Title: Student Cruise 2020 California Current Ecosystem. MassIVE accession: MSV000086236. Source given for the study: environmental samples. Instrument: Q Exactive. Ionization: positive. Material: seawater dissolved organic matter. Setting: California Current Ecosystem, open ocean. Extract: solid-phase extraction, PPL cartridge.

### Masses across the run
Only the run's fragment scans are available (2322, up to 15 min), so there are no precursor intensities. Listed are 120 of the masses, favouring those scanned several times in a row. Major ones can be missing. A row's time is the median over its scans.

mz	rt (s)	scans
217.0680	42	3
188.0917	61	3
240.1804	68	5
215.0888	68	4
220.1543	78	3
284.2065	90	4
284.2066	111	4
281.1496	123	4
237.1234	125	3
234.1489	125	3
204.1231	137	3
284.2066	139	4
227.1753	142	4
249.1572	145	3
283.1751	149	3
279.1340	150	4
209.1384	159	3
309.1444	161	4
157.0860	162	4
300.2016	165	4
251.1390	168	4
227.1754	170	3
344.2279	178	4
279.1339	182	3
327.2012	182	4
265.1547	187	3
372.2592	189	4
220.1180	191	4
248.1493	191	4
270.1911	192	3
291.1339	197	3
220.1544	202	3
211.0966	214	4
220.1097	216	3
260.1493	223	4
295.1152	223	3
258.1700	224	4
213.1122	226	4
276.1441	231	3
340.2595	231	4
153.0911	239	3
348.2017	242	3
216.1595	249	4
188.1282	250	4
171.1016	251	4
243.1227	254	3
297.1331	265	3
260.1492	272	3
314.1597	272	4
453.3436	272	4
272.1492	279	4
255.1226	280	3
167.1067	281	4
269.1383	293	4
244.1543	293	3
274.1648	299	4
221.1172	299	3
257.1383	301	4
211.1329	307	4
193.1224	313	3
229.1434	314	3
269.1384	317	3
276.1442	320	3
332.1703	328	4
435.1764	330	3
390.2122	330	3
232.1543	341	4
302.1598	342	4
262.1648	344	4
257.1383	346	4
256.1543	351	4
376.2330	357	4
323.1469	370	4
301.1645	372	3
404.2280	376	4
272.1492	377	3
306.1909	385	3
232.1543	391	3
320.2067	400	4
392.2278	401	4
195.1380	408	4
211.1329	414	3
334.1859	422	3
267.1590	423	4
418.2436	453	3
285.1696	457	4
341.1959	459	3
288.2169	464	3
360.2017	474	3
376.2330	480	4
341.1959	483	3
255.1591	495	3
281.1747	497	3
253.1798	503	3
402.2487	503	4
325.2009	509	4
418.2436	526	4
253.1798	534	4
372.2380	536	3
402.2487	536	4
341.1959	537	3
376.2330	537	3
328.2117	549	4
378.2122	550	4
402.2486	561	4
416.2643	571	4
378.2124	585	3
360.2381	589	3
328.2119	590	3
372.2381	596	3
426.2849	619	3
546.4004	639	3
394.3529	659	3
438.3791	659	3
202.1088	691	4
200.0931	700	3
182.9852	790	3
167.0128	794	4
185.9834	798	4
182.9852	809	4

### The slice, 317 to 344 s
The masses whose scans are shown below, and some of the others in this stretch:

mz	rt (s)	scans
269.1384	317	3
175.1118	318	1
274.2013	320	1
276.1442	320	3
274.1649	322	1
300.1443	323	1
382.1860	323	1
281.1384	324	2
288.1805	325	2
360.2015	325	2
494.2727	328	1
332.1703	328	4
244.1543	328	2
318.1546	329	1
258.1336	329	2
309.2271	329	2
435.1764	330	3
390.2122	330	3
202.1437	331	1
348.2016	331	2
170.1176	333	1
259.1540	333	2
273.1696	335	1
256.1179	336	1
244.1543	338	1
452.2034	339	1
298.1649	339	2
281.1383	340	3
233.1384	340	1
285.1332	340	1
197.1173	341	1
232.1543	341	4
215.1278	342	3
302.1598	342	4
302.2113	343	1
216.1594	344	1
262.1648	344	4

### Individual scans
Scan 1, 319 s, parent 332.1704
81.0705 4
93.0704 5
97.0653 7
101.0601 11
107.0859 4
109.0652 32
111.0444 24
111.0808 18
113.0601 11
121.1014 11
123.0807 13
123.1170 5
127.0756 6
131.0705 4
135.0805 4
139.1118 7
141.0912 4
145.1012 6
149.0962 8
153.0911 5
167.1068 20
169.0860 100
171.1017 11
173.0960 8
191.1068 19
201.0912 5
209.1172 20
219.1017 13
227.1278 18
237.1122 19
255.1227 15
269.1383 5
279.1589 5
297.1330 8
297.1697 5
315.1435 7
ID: C15H26NO7+; most likely C15H22O7 as [M+NH4]+. No structure assigned.
Assigned peaks: 81.0705: C6H9+ | 93.0704: C7H9+ | 97.0653: C6H9O+ | 101.0601: C5H9O2+ | 109.0652: C7H9O+ | 111.0444: C6H7O2+ | 111.0808: C7H11O+ | 113.0601: C6H9O2+ | 123.1170: C9H15+ | 127.0756: C7H11O2+ | 131.0705: C6H11O3+ | 135.0805: C9H11O+ (loss of C6H15NO6) | 139.1118: C9H15O+ (loss of C6H11NO6) | 141.0912: C8H13O2+ (loss of C7H13NO5) | 145.1012: C11H13+ | 149.0962: C10H13O+ (loss of C5H13NO6) | 153.0911: C9H13O2+ (loss of C6H13NO5) | 167.1068: C10H15O2+ (loss of C5H11NO5) | 169.0860: C9H13O3+ (loss of C6H13NO4) | 171.1017: C9H15O3+ (loss of C6H11NO4) | 173.0960: C12H13O+ | 191.1068: C12H15O2+ | 201.0912: C13H13O2+ | 209.1172: C12H17O3+ (loss of C3H9NO4) | 219.1017: C13H15O3+ | 227.1278: C12H19O4+ (loss of C3H7NO3) | 237.1122: C13H17O4+ | 255.1227: C13H19O5+ (loss of C2H7NO2)

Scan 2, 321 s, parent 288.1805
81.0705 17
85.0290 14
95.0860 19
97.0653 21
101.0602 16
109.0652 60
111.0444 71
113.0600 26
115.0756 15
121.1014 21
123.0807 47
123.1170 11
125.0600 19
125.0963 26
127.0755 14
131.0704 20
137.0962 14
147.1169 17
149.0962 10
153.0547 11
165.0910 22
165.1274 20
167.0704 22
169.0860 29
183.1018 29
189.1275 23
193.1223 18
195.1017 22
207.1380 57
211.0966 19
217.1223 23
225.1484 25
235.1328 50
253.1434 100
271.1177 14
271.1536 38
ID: C14H26NO5+; most likely C14H22O5 as [M+NH4]+. No structure assigned.
Assigned peaks: 81.0705: C6H9+ | 85.0290: C4H5O2+ | 95.0860: C7H11+ (loss of C7H15NO5) | 97.0653: C6H9O+ (loss of C8H17NO4) | 101.0602: C5H9O2+ (loss of C9H17NO3) | 109.0652: C7H9O+ (loss of C7H17NO4) | 111.0444: C6H7O2+ (loss of C8H19NO3) | 113.0600: C6H9O2+ (loss of C8H17NO3) | 115.0756: C6H11O2+ (loss of C8H15NO3) | 123.1170: C9H15+ (loss of C5H11NO5) | 125.0600: C7H9O2+ (loss of C7H17NO3) | 125.0963: C8H13O+ (loss of C6H13NO4) | 127.0755: C7H11O2+ (loss of C7H15NO3) | 131.0704: C6H11O3+ (loss of C8H15NO2) | 147.1169: C11H15+ | 149.0962: C10H13O+ | 153.0547: C8H9O3+ | 165.1274: C11H17O+ (loss of C3H9NO4) | 169.0860: C9H13O3+ (loss of C5H13NO2) | 183.1018: C10H15O3+ (loss of C4H11NO2) | 189.1275: C13H17O+ | 193.1223: C12H17O2+ | 195.1017: C11H15O3+ | 207.1380: C13H19O2+ | 211.0966: C11H15O4+ | 217.1223: C14H17O2+ | 225.1484: C13H21O3+ (loss of CH5NO2) | 235.1328: C14H19O3+ (loss of 2 H2O + NH3) | 253.1434: C14H21O4+ (loss of H2O + NH3)

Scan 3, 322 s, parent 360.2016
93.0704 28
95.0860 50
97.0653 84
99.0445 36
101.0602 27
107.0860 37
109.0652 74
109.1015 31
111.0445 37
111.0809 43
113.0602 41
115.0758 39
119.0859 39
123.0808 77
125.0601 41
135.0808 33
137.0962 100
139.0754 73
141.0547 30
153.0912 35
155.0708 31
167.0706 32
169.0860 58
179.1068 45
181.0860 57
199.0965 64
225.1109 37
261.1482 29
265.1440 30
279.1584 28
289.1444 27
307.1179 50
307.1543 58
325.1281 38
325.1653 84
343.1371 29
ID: C17H30NO7+; most likely C17H26O7 as [M+NH4]+. No structure assigned.
Assigned peaks: 93.0704: C7H9+ | 95.0860: C7H11+ | 97.0653: C6H9O+ | 99.0445: C5H7O2+ | 101.0602: C5H9O2+ | 107.0860: C8H11+ | 109.0652: C7H9O+ | 109.1015: C8H13+ | 111.0445: C6H7O2+ | 111.0809: C7H11O+ | 113.0602: C6H9O2+ | 115.0758: C6H11O2+ | 119.0859: C9H11+ | 125.0601: C7H9O2+ | 135.0808: C9H11O+ | 139.0754: C8H11O2+ | 141.0547: C7H9O3+ | 153.0912: C9H13O2+ | 155.0708: C8H11O3+ | 167.0706: C9H11O3+ (loss of C8H19NO4) | 169.0860: C9H13O3+ (loss of C8H17NO4) | 179.1068: C11H15O2+ (loss of C6H15NO5) | 181.0860: C10H13O3+ (loss of C7H17NO4) | 199.0965: C10H15O4+ (loss of C7H15NO3) | 265.1440: C15H21O4+ | 289.1444: C17H21O4+ | 307.1543: C17H23O5+ (loss of 2 H2O + NH3) | 325.1653: C17H25O6+ (loss of H2O + NH3)

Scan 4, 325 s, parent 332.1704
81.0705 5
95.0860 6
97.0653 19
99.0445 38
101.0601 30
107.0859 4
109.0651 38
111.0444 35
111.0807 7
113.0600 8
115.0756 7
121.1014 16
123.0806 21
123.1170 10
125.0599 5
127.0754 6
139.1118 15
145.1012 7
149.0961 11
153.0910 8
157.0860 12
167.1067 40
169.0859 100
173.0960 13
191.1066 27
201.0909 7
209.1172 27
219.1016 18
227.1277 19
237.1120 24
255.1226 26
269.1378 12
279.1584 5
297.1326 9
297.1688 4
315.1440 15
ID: C15H26NO7+; most likely C15H22O7 as [M+NH4]+. No structure assigned.
Assigned peaks: 81.0705: C6H9+ | 95.0860: C7H11+ | 97.0653: C6H9O+ | 99.0445: C5H7O2+ | 101.0601: C5H9O2+ | 107.0859: C8H11+ | 109.0651: C7H9O+ | 111.0444: C6H7O2+ | 111.0807: C7H11O+ | 113.0600: C6H9O2+ | 115.0756: C6H11O2+ | 123.1170: C9H15+ | 125.0599: C7H9O2+ | 127.0754: C7H11O2+ | 139.1118: C9H15O+ (loss of C6H11NO6) | 145.1012: C11H13+ | 149.0961: C10H13O+ (loss of C5H13NO6) | 153.0910: C9H13O2+ (loss of C6H13NO5) | 157.0860: C8H13O3+ (loss of C7H13NO4) | 167.1067: C10H15O2+ (loss of C5H11NO5) | 169.0859: C9H13O3+ (loss of C6H13NO4) | 173.0960: C12H13O+ | 191.1066: C12H15O2+ | 201.0909: C13H13O2+ | 209.1172: C12H17O3+ (loss of C3H9NO4) | 219.1016: C13H15O3+ | 227.1277: C12H19O4+ (loss of C3H7NO3) | 237.1120: C13H17O4+ | 315.1440: C15H23O7+ (loss of NH3)

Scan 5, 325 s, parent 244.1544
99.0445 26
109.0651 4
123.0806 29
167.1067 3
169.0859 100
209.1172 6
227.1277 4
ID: C12H22NO4+; most likely C12H18O4 as [M+NH4]+. No structure assigned.
Assigned peaks: 99.0445: C5H7O2+ (loss of C7H15NO2) | 169.0859: C9H13O3+ (loss of C3H9NO) | 209.1172: C12H17O3+ (loss of H2O + NH3)

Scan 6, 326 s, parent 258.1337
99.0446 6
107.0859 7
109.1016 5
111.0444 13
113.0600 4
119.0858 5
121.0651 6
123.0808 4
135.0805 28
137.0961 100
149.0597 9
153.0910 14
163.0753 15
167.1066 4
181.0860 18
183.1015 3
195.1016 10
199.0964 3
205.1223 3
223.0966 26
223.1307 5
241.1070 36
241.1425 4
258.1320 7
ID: C12H20NO5+; most likely C12H16O5 as [M+NH4]+. No structure assigned.
Assigned peaks: 99.0446: C5H7O2+ (loss of C7H13NO3) | 107.0859: C8H11+ (loss of C4H9NO5) | 109.1016: C8H13+ (loss of C4H7NO5) | 111.0444: C6H7O2+ (loss of C6H13NO3) | 113.0600: C6H9O2+ (loss of C6H11NO3) | 119.0858: C9H11+ (loss of C3H9NO5) | 121.0651: C8H9O+ (loss of C4H11NO4) | 135.0805: C9H11O+ (loss of C3H9NO4) | 149.0597: C9H9O2+ | 153.0910: C9H13O2+ (loss of C3H7NO3) | 163.0753: C10H11O2+ | 167.1066: C10H15O2+ (loss of C2H5NO3) | 181.0860: C10H13O3+ (loss of C2H7NO2) | 195.1016: C11H15O3+ (loss of CH5NO2) | 223.0966: C12H15O4+ (loss of H2O + NH3) | 241.1070: C12H17O5+ (loss of NH3) | 258.1320: C12H20NO5+ precursor

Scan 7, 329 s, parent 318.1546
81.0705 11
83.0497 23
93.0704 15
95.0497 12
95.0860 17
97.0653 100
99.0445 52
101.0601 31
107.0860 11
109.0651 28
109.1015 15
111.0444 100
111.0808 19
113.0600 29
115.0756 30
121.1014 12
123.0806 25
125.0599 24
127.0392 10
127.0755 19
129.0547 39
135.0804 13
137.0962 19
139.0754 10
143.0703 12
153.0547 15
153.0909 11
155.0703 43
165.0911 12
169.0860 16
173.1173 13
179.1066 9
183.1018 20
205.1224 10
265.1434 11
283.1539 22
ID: C14H24NO7+; most likely C14H20O7 as [M+NH4]+. No structure assigned.
Assigned peaks: 81.0705: C6H9+ | 83.0497: C5H7O+ | 93.0704: C7H9+ | 95.0497: C6H7O+ | 95.0860: C7H11+ | 97.0653: C6H9O+ | 99.0445: C5H7O2+ | 101.0601: C5H9O2+ | 107.0860: C8H11+ | 109.0651: C7H9O+ | 109.1015: C8H13+ | 111.0444: C6H7O2+ | 111.0808: C7H11O+ | 113.0600: C6H9O2+ | 115.0756: C6H11O2+ | 125.0599: C7H9O2+ (loss of C7H15NO5) | 127.0392: C6H7O3+ (loss of C8H17NO4) | 127.0755: C7H11O2+ (loss of C7H13NO5) | 129.0547: C6H9O3+ (loss of C8H15NO4) | 135.0804: C9H11O+ (loss of C5H13NO6) | 139.0754: C8H11O2+ (loss of C6H13NO5) | 143.0703: C7H11O3+ (loss of C7H13NO4) | 153.0547: C8H9O3+ (loss of C6H15NO4) | 153.0909: C9H13O2+ (loss of C5H11NO5) | 155.0703: C8H11O3+ (loss of C6H13NO4) | 165.0911: C10H13O2+ (loss of C4H11NO5) | 169.0860: C9H13O3+ (loss of C5H11NO4) | 173.1173: C9H17O3+ (loss of C5H7NO4) | 179.1066: C11H15O2+ (loss of C3H9NO5) | 183.1018: C10H15O3+ (loss of C4H9NO4) | 205.1224: C13H17O2+

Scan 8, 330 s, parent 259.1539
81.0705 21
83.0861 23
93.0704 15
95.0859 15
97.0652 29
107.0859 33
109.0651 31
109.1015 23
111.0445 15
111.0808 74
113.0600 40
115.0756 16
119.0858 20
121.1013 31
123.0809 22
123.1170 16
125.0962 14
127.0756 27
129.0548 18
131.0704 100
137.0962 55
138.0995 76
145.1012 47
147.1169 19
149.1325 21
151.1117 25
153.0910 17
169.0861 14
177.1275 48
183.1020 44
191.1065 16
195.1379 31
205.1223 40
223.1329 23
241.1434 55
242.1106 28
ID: C13H23O5+; most likely C13H22O5 as [M+H]+. No structure assigned.
Assigned peaks: 81.0705: C6H9+ (loss of C7H14O5) | 83.0861: C6H11+ (loss of C7H12O5) | 93.0704: C7H9+ (loss of C6H14O5) | 95.0859: C7H11+ (loss of C6H12O5) | 97.0652: C6H9O+ (loss of C7H14O4) | 107.0859: C8H11+ (loss of C5H12O5) | 109.0651: C7H9O+ (loss of C6H14O4) | 109.1015: C8H13+ (loss of C5H10O5) | 111.0445: C6H7O2+ (loss of C7H16O3) | 111.0808: C7H11O+ (loss of C6H12O4) | 113.0600: C6H9O2+ (loss of C7H14O3) | 115.0756: C6H11O2+ (loss of C7H12O3) | 119.0858: C9H11+ | 123.1170: C9H15+ (loss of C4H8O5) | 125.0962: C8H13O+ (loss of C5H10O4) | 127.0756: C7H11O2+ (loss of C6H12O3) | 129.0548: C6H9O3+ (loss of C7H14O2) | 131.0704: C6H11O3+ (loss of C7H12O2) | 145.1012: C11H13+ | 147.1169: C11H15+ | 149.1325: C11H17+ (loss of C2H6O5) | 151.1117: C10H15O+ (loss of C3H8O4) | 153.0910: C9H13O2+ (loss of C4H10O3) | 169.0861: C9H13O3+ (loss of C4H10O2) | 177.1275: C12H17O+ | 183.1020: C10H15O3+ (loss of C3H8O2) | 191.1065: C12H15O2+ | 195.1379: C12H19O2+ (loss of CH2O2 + H2O) | 205.1223: C13H17O2+ (loss of 3 H2O) | 223.1329: C13H19O3+ (loss of 2 H2O) | 241.1434: C13H21O4+ (loss of H2O)

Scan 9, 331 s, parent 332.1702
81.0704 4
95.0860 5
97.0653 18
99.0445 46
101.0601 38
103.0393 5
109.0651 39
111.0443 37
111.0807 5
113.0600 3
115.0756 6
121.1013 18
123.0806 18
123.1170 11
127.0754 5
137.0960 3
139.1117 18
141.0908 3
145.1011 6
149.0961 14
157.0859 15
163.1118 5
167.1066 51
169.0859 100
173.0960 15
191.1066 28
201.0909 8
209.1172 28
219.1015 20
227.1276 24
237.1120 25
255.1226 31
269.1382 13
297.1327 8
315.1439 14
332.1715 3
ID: C15H26NO7+; most likely C15H22O7 as [M+NH4]+. No structure assigned.
Assigned peaks: 81.0704: C6H9+ | 95.0860: C7H11+ | 97.0653: C6H9O+ | 99.0445: C5H7O2+ | 101.0601: C5H9O2+ | 103.0393: C4H7O3+ | 109.0651: C7H9O+ | 111.0443: C6H7O2+ | 111.0807: C7H11O+ | 115.0756: C6H11O2+ | 123.1170: C9H15+ | 127.0754: C7H11O2+ | 139.1117: C9H15O+ (loss of C6H11NO6) | 145.1011: C11H13+ | 149.0961: C10H13O+ (loss of C5H13NO6) | 157.0859: C8H13O3+ (loss of C7H13NO4) | 163.1118: C11H15O+ (loss of C4H11NO6) | 167.1066: C10H15O2+ (loss of C5H11NO5) | 169.0859: C9H13O3+ (loss of C6H13NO4) | 173.0960: C12H13O+ | 191.1066: C12H15O2+ | 201.0909: C13H13O2+ | 209.1172: C12H17O3+ (loss of C3H9NO4) | 219.1015: C13H15O3+ | 227.1276: C12H19O4+ (loss of C3H7NO3) | 237.1120: C13H17O4+ | 332.1715: C15H26NO7+ precursor

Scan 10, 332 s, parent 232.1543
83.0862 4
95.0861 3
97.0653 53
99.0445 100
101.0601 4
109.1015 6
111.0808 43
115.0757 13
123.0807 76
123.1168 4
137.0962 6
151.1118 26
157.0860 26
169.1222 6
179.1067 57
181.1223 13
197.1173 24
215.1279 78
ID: C11H22NO4+; most likely C11H18O4 as [M+NH4]+. No structure assigned.
Assigned peaks: 97.0653: C6H9O+ (loss of C5H13NO3) | 99.0445: C5H7O2+ (loss of C6H15NO2) | 109.1015: C8H13+ (loss of C3H9NO4) | 111.0808: C7H11O+ (loss of C4H11NO3) | 115.0757: C6H11O2+ (loss of C5H11NO2) | 123.1168: C9H15+ (loss of C2H7NO4) | 151.1118: C10H15O+ | 157.0860: C8H13O3+ (loss of C3H9NO) | 169.1222: C10H17O2+ (loss of CH5NO2) | 179.1067: C11H15O2+ (loss of 2 H2O + NH3) | 197.1173: C11H17O3+ (loss of H2O + NH3) | 215.1279: C11H19O4+ (loss of NH3)

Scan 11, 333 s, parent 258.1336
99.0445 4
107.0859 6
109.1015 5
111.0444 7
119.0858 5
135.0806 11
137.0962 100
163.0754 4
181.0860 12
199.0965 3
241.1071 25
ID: C12H20NO5+; most likely C12H16O5 as [M+NH4]+. No structure assigned.
Assigned peaks: 107.0859: C8H11+ (loss of C4H9NO5) | 109.1015: C8H13+ (loss of C4H7NO5) | 111.0444: C6H7O2+ (loss of C6H13NO3) | 119.0858: C9H11+ (loss of C3H9NO5) | 135.0806: C9H11O+ (loss of C3H9NO4) | 163.0754: C10H11O2+ | 181.0860: C10H13O3+ (loss of C2H7NO2) | 241.1071: C12H17O5+ (loss of NH3)

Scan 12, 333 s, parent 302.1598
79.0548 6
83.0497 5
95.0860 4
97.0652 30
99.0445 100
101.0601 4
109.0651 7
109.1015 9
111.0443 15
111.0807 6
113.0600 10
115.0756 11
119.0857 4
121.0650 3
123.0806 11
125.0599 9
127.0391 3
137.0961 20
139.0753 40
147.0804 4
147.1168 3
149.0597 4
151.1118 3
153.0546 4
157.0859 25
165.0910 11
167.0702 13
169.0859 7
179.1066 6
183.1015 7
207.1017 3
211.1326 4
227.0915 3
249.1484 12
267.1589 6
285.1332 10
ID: C14H24NO6+; most likely C14H20O6 as [M+NH4]+. No structure assigned.
Assigned peaks: 79.0548: C6H7+ | 83.0497: C5H7O+ | 95.0860: C7H11+ | 97.0652: C6H9O+ | 99.0445: C5H7O2+ | 109.0651: C7H9O+ (loss of C7H15NO5) | 109.1015: C8H13+ (loss of C6H11NO6) | 111.0443: C6H7O2+ (loss of C8H17NO4) | 111.0807: C7H11O+ (loss of C7H13NO5) | 113.0600: C6H9O2+ (loss of C8H15NO4) | 115.0756: C6H11O2+ (loss of C8H13NO4) | 119.0857: C9H11+ (loss of C5H13NO6) | 125.0599: C7H9O2+ (loss of C7H15NO4) | 139.0753: C8H11O2+ (loss of C6H13NO4) | 147.0804: C10H11O+ | 157.0859: C8H13O3+ (loss of C6H11NO3) | 165.0910: C10H13O2+ (loss of C4H11NO4) | 167.0702: C9H11O3+ (loss of C5H13NO3) | 169.0859: C9H13O3+ (loss of C5H11NO3) | 179.1066: C11H15O2+ (loss of C3H9NO4) | 183.1015: C10H15O3+ (loss of C4H9NO3)

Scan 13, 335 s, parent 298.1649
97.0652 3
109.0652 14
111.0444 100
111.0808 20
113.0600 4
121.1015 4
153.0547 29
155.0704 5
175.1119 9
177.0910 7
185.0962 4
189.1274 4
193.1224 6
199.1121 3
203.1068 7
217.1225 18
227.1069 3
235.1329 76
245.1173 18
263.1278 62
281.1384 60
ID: C15H24NO5+; most likely C15H20O5 as [M+NH4]+. No structure assigned.
Assigned peaks: 109.0652: C7H9O+ (loss of C8H15NO4) | 111.0444: C6H7O2+ (loss of C9H17NO3) | 111.0808: C7H11O+ (loss of C8H13NO4) | 113.0600: C6H9O2+ (loss of C9H15NO3) | 153.0547: C8H9O3+ (loss of C7H15NO2) | 155.0704: C8H11O3+ (loss of C7H13NO2) | 175.1119: C12H15O+ (loss of C3H9NO4) | 177.0910: C11H13O2+ (loss of C4H11NO3) | 189.1274: C13H17O+ (loss of C2H7NO4) | 193.1224: C12H17O2+ (loss of C3H7NO3) | 203.1068: C13H15O2+ | 217.1225: C14H17O2+ | 235.1329: C14H19O3+ (loss of CH5NO2) | 245.1173: C15H17O3+ (loss of 2 H2O + NH3) | 263.1278: C15H19O4+ (loss of H2O + NH3)

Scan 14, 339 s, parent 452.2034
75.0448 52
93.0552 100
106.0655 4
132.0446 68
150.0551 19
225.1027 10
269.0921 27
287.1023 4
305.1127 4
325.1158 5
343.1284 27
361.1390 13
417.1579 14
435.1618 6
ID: C21H30N3O8+; most likely C21H26N2O8 as [M+NH4]+. No structure assigned. Likely class: Benzene and substituted derivatives.
Assigned peaks: 75.0448: C3H7O2+ | 93.0552: C3H9O3+ | 106.0655: C7H8N+ | 132.0446: C8H6NO+ | 150.0551: C8H8NO2+ | 225.1027: C14H13N2O+ | 343.1284: C15H21NO8+•
Candidates for C21H26N2O8 [M+NH4]+, with the chance of each: O=C(Nc1ccc(Cc2ccc(NC(=O)OCC(O)CO)cc2)cc1)OCC(O)CO (in silico): 0.21 | O=C(Nc1ccc(Cc2ccc(NC(=O)OC(CO)CO)cc2)cc1)OC(CO)CO: 0.06 | something else: 0.73

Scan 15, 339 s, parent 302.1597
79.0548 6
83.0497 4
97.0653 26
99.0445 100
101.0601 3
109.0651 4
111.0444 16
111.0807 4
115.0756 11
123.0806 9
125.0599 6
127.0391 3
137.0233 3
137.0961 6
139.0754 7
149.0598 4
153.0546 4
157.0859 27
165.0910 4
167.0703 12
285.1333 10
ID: C14H24NO6+; most likely C14H20O6 as [M+NH4]+. No structure assigned.
Assigned peaks: 79.0548: C6H7+ | 83.0497: C5H7O+ | 97.0653: C6H9O+ | 99.0445: C5H7O2+ | 109.0651: C7H9O+ (loss of C7H15NO5) | 111.0444: C6H7O2+ (loss of C8H17NO4) | 115.0756: C6H11O2+ (loss of C8H13NO4) | 125.0599: C7H9O2+ (loss of C7H15NO4) | 139.0754: C8H11O2+ (loss of C6H13NO4) | 153.0546: C8H9O3+ (loss of C6H15NO3) | 157.0859: C8H13O3+ (loss of C6H11NO3) | 165.0910: C10H13O2+ (loss of C4H11NO4) | 167.0703: C9H11O3+ (loss of C5H13NO3) | 285.1333: C14H21O6+ (loss of NH3)

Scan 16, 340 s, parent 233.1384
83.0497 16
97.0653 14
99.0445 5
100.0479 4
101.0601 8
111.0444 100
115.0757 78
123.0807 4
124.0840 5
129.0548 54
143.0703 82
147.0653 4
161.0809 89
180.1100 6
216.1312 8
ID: C11H21O5+; most likely C11H20O5 as [M+H]+. No structure assigned.
Assigned peaks: 83.0497: C5H7O+ (loss of C6H14O4) | 97.0653: C6H9O+ (loss of C5H12O4) | 99.0445: C5H7O2+ (loss of C6H14O3) | 101.0601: C5H9O2+ (loss of C6H12O3) | 111.0444: C6H7O2+ | 115.0757: C6H11O2+ (loss of C5H10O3) | 129.0548: C6H9O3+ (loss of C5H12O2) | 143.0703: C7H11O3+ (loss of C4H10O2) | 147.0653: C6H11O4+ (loss of C5H10O) | 161.0809: C7H13O4+ (loss of C4H8O)
Candidates for C11H20O5 [M+H]+, with the chance of each: 6-O-(4-hydroxybutyl) 1-O-methyl hexanedioate, COC(=O)CCCCC(=O)OCCCCO: 0.26 | 7-(4-hydroxybutoxy)-7-oxoheptanoic acid, O=C(O)CCCCCC(=O)OCCCCO: 0.16 | neopentyl glycol adipate, CC(C)(CO)COC(=O)CCCCC(=O)O: 0.03 | something else: 0.55

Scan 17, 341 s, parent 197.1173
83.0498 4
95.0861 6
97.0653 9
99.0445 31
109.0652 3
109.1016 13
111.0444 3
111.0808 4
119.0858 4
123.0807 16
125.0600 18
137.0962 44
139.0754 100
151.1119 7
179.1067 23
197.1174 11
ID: Appears at about the same time as scan 10, and the two masses fit one molecule, C11H18O4, as [M+NH4]+ there and [M+H-H2O]+ here. The ion is then C11H17O3+.
Assigned peaks: 95.0861: C7H11+ (loss of C4H6O3) | 97.0653: C6H9O+ (loss of C5H8O2) | 99.0445: C5H7O2+ (loss of C6H10O) | 109.1016: C8H13+ (loss of C3H4O3) | 111.0808: C7H11O+ (loss of C4H6O2) | 125.0600: C7H9O2+ (loss of C4H8O) | 139.0754: C8H11O2+ (loss of C3H6O) | 151.1119: C10H15O+ (loss of CH2O2) | 179.1067: C11H15O2+ (loss of H2O) | 197.1174: C11H17O3+ precursor

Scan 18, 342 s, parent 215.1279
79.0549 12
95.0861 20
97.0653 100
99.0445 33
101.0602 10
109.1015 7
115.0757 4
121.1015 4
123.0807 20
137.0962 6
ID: Comes out with scan 10, and the two masses fit one molecule, C11H18O4, as [M+NH4]+ there and [M+H]+ here. That would make the ion C11H19O4+.
Assigned peaks: 79.0549: C6H7+ (loss of C5H12O4) | 95.0861: C7H11+ (loss of C4H8O4) | 97.0653: C6H9O+ (loss of C5H10O3) | 99.0445: C5H7O2+ (loss of C6H12O2) | 101.0602: C5H9O2+ (loss of C6H10O2) | 109.1015: C8H13+ (loss of C3H6O4)

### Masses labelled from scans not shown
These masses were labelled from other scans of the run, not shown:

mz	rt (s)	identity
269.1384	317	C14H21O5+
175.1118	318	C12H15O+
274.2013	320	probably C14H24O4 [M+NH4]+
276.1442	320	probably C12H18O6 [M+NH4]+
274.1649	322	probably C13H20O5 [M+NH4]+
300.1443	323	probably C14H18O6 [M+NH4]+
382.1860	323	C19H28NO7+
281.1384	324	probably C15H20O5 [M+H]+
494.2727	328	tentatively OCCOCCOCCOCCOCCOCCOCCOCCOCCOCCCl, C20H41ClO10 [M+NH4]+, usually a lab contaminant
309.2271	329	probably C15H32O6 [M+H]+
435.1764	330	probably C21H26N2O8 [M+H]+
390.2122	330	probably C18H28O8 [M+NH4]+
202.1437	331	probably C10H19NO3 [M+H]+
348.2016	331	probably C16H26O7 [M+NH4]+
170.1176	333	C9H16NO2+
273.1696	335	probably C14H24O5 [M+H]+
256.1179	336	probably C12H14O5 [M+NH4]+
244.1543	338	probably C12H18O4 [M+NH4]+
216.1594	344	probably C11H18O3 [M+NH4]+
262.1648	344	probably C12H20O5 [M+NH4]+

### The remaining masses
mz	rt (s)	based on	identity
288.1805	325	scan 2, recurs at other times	probably C14H22O5 [M+NH4]+ (perhaps background, or a peak's tail)
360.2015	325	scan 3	probably C17H26O7 [M+NH4]+
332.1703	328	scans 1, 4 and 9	probably C15H22O7 [M+NH4]+
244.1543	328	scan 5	probably C12H18O4 [M+NH4]+
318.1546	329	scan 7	probably C14H20O7 [M+NH4]+
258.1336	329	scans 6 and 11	probably C12H16O5 [M+NH4]+
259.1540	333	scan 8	probably C13H22O5 [M+H]+
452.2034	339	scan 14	probably C21H26N2O8 [M+NH4]+
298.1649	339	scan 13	probably C15H20O5 [M+NH4]+
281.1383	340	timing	probably [M+H]+ of the molecule that gives 298.1649 (C15H20O5)
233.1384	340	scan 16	probably C11H20O5 [M+H]+
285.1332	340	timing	probably [M+H]+ of the molecule that gives 302.1598 (C14H20O6)
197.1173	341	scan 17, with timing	probably [M+H-H2O]+ of the molecule that gives 232.1543 (C11H18O4)
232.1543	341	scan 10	probably C11H18O4 [M+NH4]+
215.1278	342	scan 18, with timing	probably [M+H]+ of the molecule that gives 232.1543 (C11H18O4)
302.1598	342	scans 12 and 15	probably C14H20O6 [M+NH4]+
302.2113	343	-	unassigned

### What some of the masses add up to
- At 339 s, 2 masses probably come from one molecule, C15H20O5: 298.1649 [M+NH4]+ and 281.1383 [M+H]+.
- At 341 s, 3 masses probably come from one molecule, C11H18O4: 232.1543 [M+NH4]+, 215.1278 [M+H]+ and 197.1173 [M+H-H2O]+.
- At 342 s, 2 masses probably come from one molecule, C14H20O6: 302.1598 [M+NH4]+ and 285.1332 [M+H]+.